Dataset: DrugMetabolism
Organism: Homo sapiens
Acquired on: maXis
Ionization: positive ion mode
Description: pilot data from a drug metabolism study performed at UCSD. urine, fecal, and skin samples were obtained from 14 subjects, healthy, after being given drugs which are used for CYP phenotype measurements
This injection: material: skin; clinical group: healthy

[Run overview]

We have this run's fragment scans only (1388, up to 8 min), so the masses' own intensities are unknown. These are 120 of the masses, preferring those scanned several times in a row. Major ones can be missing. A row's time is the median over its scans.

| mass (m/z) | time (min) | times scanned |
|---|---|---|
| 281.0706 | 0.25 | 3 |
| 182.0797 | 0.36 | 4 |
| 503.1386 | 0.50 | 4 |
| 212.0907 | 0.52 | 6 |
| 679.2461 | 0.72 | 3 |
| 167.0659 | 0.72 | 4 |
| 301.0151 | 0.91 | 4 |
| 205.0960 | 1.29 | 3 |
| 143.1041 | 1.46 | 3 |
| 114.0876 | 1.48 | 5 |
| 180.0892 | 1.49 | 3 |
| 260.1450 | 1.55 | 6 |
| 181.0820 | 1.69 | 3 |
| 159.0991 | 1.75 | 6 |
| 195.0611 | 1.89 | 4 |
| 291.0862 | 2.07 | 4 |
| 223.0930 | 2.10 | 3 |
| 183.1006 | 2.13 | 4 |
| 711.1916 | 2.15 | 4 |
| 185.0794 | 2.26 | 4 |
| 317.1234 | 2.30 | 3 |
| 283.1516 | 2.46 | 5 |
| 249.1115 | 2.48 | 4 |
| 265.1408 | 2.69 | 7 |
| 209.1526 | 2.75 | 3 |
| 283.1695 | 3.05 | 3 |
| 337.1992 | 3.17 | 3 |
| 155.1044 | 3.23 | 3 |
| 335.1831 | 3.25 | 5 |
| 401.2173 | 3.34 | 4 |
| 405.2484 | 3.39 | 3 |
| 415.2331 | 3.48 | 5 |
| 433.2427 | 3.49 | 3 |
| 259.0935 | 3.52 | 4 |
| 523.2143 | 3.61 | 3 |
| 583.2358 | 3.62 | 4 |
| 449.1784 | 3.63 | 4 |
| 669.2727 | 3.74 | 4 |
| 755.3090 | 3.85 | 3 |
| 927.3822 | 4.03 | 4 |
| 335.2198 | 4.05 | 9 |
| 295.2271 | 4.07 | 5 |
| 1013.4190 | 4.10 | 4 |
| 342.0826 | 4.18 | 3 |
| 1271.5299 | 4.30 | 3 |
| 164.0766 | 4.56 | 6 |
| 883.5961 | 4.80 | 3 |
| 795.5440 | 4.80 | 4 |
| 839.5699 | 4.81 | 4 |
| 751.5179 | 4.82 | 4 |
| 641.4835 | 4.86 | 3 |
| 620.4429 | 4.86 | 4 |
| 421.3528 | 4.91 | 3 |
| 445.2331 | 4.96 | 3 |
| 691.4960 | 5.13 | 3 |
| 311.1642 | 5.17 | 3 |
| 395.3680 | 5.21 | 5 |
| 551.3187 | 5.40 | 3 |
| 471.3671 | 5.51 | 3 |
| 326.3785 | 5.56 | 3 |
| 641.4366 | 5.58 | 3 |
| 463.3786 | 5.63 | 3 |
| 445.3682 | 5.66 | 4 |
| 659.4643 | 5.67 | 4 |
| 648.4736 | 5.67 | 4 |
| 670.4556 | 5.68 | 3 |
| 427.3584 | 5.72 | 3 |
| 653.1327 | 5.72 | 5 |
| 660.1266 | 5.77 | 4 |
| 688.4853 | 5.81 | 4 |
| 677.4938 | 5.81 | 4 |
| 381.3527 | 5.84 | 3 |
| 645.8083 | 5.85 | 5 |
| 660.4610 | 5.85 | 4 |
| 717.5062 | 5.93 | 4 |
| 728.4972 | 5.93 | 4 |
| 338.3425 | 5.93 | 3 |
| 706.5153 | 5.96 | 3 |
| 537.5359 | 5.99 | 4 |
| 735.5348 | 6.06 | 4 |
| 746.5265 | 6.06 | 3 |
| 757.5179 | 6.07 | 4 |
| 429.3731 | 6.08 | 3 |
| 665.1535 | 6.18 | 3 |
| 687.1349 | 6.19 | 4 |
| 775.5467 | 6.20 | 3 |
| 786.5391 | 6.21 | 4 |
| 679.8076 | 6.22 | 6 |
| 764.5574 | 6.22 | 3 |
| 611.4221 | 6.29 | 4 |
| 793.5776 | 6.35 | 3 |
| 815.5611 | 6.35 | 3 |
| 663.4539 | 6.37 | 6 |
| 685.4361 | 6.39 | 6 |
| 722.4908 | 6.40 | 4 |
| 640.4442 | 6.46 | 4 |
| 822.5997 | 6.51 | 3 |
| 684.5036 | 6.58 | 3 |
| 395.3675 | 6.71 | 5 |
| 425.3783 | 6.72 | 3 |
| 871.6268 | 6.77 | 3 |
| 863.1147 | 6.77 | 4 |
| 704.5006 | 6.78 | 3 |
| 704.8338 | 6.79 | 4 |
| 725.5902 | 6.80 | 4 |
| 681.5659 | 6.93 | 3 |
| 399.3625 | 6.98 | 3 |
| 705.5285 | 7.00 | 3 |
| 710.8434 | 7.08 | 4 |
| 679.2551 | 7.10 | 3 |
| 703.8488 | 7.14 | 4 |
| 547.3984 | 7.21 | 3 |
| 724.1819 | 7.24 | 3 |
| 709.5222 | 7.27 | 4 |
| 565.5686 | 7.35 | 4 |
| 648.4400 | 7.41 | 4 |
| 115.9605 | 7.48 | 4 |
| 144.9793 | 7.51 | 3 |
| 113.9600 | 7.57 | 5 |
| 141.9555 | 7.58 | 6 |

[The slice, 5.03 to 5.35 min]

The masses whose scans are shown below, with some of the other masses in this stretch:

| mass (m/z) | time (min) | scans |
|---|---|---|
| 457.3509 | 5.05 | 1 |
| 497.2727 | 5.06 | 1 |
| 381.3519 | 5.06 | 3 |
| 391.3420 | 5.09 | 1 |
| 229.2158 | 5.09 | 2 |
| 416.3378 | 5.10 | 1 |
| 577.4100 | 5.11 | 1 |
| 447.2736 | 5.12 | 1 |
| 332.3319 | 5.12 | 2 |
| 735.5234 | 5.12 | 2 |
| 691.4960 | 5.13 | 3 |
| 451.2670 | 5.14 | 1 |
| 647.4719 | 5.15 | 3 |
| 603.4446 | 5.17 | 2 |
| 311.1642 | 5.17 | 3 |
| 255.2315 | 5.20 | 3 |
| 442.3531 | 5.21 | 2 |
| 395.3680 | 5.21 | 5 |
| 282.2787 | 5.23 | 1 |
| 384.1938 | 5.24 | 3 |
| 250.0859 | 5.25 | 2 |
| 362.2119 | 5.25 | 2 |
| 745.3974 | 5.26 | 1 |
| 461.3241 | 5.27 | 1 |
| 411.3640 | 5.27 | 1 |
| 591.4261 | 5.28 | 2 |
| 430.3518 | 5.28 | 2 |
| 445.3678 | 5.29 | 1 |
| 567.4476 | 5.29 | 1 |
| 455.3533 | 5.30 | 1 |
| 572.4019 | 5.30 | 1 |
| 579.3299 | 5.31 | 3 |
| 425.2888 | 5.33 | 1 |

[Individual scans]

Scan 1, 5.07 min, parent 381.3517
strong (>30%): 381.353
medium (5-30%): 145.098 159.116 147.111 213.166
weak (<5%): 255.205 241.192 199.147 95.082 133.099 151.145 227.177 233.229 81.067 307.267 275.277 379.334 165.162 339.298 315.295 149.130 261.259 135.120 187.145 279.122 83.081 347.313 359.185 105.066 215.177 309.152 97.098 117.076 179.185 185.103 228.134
Best ion formula, uncertain: C28H45+.

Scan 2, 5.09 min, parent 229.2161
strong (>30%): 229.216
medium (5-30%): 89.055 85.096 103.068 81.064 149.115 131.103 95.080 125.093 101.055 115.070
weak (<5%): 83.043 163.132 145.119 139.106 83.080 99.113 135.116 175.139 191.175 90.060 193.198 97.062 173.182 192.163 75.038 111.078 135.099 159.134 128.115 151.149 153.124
The ion is C14H29O2+. A better scan would help confirm this.

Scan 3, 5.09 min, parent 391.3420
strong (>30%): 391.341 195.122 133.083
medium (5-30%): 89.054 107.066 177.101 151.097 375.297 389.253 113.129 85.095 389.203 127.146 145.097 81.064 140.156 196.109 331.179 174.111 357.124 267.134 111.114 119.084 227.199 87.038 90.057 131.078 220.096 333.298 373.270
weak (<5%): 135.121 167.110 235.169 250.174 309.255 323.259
Ion C22H47O5+, likely [M+H]+ of C22H46O5; structure open.

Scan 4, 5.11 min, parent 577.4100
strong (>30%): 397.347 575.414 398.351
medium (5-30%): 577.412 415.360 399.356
Best ion formula, uncertain: C34H57O7+. A better scan would help confirm this.

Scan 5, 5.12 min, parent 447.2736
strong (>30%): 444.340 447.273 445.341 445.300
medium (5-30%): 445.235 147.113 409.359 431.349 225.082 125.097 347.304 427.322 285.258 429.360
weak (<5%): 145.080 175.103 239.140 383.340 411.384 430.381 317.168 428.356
Best ion formula, uncertain: C26H39O6+. This spectrum alone may not be enough to confirm it. Much of the strong signal is not assigned to this ion.

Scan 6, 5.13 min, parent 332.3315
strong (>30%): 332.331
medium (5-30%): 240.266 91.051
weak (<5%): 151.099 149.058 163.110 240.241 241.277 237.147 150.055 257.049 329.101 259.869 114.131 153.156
[M]+ of C23H42N: Benzyl-dimethyl-tetradecylammonium, CCCCCCCCCCCCCC[N+](C)(C)Cc1ccccc1, or an isomer much like it.

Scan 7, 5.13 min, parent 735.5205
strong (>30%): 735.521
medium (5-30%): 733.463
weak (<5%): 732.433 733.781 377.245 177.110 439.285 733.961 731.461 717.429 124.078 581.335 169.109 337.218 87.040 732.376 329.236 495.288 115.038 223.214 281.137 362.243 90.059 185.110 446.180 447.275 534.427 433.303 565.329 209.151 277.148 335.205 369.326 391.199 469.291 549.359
Best ion formula, uncertain: C37H76NaO12+. Another ion of the same compound would help confirm this.

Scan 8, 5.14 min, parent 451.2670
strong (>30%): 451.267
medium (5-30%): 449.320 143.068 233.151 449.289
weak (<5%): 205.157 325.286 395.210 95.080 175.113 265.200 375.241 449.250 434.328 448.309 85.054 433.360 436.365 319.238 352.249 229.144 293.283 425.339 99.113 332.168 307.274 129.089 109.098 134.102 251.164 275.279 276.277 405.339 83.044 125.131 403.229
Best ion formula, uncertain: C23H40NaO7+. Another ion of the same compound would help confirm this.

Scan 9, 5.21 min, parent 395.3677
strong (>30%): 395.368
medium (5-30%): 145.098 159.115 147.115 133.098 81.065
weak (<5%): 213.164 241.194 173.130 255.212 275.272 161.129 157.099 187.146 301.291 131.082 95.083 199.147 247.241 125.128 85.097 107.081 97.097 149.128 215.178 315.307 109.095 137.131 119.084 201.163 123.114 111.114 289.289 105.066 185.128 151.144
Best ion formula, uncertain: C29H47+.
Fragment ions:
- 119.084 C9H11+
- 137.131 C10H17+
- 145.098 C11H13+
- 147.115 C11H15+
- 157.099 C12H13+
- 159.115 C12H15+
- 173.130 C13H17+
- 187.146 C14H19+
- 199.147 C15H19+ (C14H28 lost)
- 201.163 C15H21+ (C14H26 lost)
- 213.164 C16H21+ (C13H26 lost)
- 215.178 C16H23+ (C13H24 lost)
- 241.194 C18H25+ (C11H22 lost)
- 247.241 C18H31+ (C11H16 lost)
- 275.272 C20H35+ (C9H12 lost)
- 289.289 C21H37+ (C8H10 lost)
- 395.368 precursor
Chance of each structure:
- Ikshusterol, CCC(CCC(C)C1CCC2C3C(O)C=C4CC(O)CCC4(C)C3CCC12C)C(C)C as [M+H-2H2O]+ 19%
- Stigmast-4-ene-3,6-diol, CCC(CCC(C)C1CCC2C3CC(O)C4=CC(O)CCC4(C)C3CCC12C)C(C)C as [M+H-2H2O]+ 4%
- CCC(CCC(C)C1CCC2C3C=CC4=CC=CCC4(C)C3CCC12C)C(C)C as [M+H]+ 4%
- something else 73%

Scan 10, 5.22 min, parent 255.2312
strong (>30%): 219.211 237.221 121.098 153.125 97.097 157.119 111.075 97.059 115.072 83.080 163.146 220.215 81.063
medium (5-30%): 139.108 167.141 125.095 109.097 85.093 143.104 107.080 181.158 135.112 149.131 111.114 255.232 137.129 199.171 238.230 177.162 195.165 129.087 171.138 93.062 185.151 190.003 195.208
The ion is C16H31O2+. A better scan would help confirm this. Much of the strong signal is not assigned to this ion.

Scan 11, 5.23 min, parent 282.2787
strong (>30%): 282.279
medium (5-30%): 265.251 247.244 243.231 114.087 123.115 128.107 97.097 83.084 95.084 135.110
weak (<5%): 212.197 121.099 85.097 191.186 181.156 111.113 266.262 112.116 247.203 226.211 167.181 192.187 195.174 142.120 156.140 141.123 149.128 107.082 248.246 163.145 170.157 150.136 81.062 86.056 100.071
The ion is C18H36NO+.

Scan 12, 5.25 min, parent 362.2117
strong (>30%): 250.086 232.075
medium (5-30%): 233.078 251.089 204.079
C24H27NO2, seen as [M+H]+. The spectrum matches Octocrylene, CCCCC(CC)COC(=O)C(C#N)=C(c1ccccc1)c1ccccc1 (MSI level 2).
Fragment ions:
- 204.079 C15H10N+ (C9H18O2 lost)
- 232.075 C16H10NO+ (C8H18O lost)
- 250.086 C16H12NO2+ (C8H16 lost)

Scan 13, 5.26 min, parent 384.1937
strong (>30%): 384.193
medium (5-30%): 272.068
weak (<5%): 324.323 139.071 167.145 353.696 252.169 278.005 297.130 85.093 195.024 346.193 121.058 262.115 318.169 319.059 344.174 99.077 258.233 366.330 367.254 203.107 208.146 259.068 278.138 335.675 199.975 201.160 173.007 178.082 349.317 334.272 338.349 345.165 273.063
Comes out with scan 12, and together they fit one molecule, C24H27NO2, as [M+H]+ there and [M+Na]+ here. So this ion is probably C24H27NNaO2+.

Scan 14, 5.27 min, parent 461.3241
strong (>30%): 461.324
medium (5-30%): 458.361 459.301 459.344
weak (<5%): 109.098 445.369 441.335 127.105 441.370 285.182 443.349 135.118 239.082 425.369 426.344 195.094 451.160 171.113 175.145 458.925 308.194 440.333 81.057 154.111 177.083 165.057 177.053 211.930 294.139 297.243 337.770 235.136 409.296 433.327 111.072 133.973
Best ion formula, uncertain: C28H45O5+. A better scan would help confirm this.

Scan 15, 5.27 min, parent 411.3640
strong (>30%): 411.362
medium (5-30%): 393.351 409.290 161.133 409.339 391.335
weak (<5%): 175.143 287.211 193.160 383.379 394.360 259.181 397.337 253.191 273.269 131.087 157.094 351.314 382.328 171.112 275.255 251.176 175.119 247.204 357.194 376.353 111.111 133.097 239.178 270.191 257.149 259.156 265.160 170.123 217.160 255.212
Best ion formula, uncertain: C29H47O+. A better scan would help confirm this.

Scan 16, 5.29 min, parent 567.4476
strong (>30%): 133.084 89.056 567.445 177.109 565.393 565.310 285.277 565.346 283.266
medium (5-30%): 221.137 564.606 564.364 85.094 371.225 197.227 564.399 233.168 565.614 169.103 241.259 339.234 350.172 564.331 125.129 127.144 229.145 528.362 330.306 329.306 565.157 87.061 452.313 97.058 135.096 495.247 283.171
Best ion formula, uncertain: C30H63O9+.

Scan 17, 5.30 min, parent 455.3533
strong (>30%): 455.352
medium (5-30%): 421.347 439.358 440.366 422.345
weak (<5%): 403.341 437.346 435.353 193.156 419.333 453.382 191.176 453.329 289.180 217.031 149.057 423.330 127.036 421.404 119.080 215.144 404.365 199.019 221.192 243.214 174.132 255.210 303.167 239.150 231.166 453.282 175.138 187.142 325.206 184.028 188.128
Best ion formula, uncertain: C30H47O3+. A better scan would help confirm this.

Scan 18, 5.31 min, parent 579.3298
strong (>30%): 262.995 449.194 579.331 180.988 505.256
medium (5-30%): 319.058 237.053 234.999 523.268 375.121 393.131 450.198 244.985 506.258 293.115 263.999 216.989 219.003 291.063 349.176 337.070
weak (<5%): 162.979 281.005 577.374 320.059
Best ion formula, uncertain: C28H52O10P+.
Fragment ions:
- 162.979 C4H4O5P+
- 180.988 C4H6O6P+
- 216.989 C7H6O6P+
- 219.003 C7H8O6P+
- 244.985 C8H6O7P+
- 349.176 C16H30O6P+
- 393.131 C16H26O9P+ (C12H26O lost)
- 449.194 C20H34O9P+ (C8H18O lost)
- 505.256 C24H42O9P+ (C4H10O lost)
- 523.268 C24H44O10P+ (C4H8 lost)
- 579.331 precursor

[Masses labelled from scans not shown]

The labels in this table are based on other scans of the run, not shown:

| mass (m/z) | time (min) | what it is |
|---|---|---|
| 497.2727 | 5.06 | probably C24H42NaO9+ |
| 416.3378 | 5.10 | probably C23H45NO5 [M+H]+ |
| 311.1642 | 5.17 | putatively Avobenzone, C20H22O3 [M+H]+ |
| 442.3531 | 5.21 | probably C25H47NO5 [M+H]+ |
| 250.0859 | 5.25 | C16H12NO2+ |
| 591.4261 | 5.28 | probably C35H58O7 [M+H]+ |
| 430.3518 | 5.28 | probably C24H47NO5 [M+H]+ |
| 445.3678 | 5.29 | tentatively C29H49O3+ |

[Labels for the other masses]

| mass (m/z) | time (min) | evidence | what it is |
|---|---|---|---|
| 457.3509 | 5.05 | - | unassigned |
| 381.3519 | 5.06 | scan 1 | tentatively C28H45+ |
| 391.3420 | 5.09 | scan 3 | probably C22H46O5 [M+H]+ |
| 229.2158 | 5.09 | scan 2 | probably C14H29O2+ |
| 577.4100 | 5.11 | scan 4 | tentatively C34H57O7+ |
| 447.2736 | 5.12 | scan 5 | tentatively C26H39O6+ (the spectrum may be mixed) |
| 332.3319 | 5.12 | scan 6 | likely Benzyl-dimethyl-tetradecylammonium or an isomer, C23H42N [M]+, usually a lab contaminant |
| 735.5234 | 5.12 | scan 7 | tentatively C37H76NaO12+ |
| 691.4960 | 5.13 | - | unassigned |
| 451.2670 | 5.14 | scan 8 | tentatively C23H40NaO7+ |
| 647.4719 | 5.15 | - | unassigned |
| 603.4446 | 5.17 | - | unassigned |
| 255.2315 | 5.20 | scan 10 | probably C16H31O2+ (the spectrum may be mixed) |
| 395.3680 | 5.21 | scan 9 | tentatively C29H47+ |
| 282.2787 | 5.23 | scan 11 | probably C18H36NO+ |
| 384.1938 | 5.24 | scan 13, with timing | probably [M+Na]+ of the molecule that gives 362.2119 (putatively Octocrylene), usually a lab contaminant |
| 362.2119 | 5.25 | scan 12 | putatively Octocrylene, C24H27NO2 [M+H]+, usually a lab contaminant |
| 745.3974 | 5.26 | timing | probably [2M+Na]+ of the molecule that gives 362.2119 (putatively Octocrylene), usually a lab contaminant |
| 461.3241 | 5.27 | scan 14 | tentatively C28H45O5+ |
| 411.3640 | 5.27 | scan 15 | tentatively C29H47O+ |
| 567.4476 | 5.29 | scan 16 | tentatively C30H63O9+ |
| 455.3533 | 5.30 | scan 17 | tentatively C30H47O3+ |
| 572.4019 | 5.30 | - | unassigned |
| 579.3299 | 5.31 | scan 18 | tentatively C28H52O10P+ |
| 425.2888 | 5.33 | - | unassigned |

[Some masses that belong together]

- At 5.25 min, 3 masses probably come from one molecule, putatively Octocrylene (C24H27NO2), usually a lab contaminant: 362.2119 [M+H]+, 384.1938 [M+Na]+ and 745.3974 [2M+Na]+.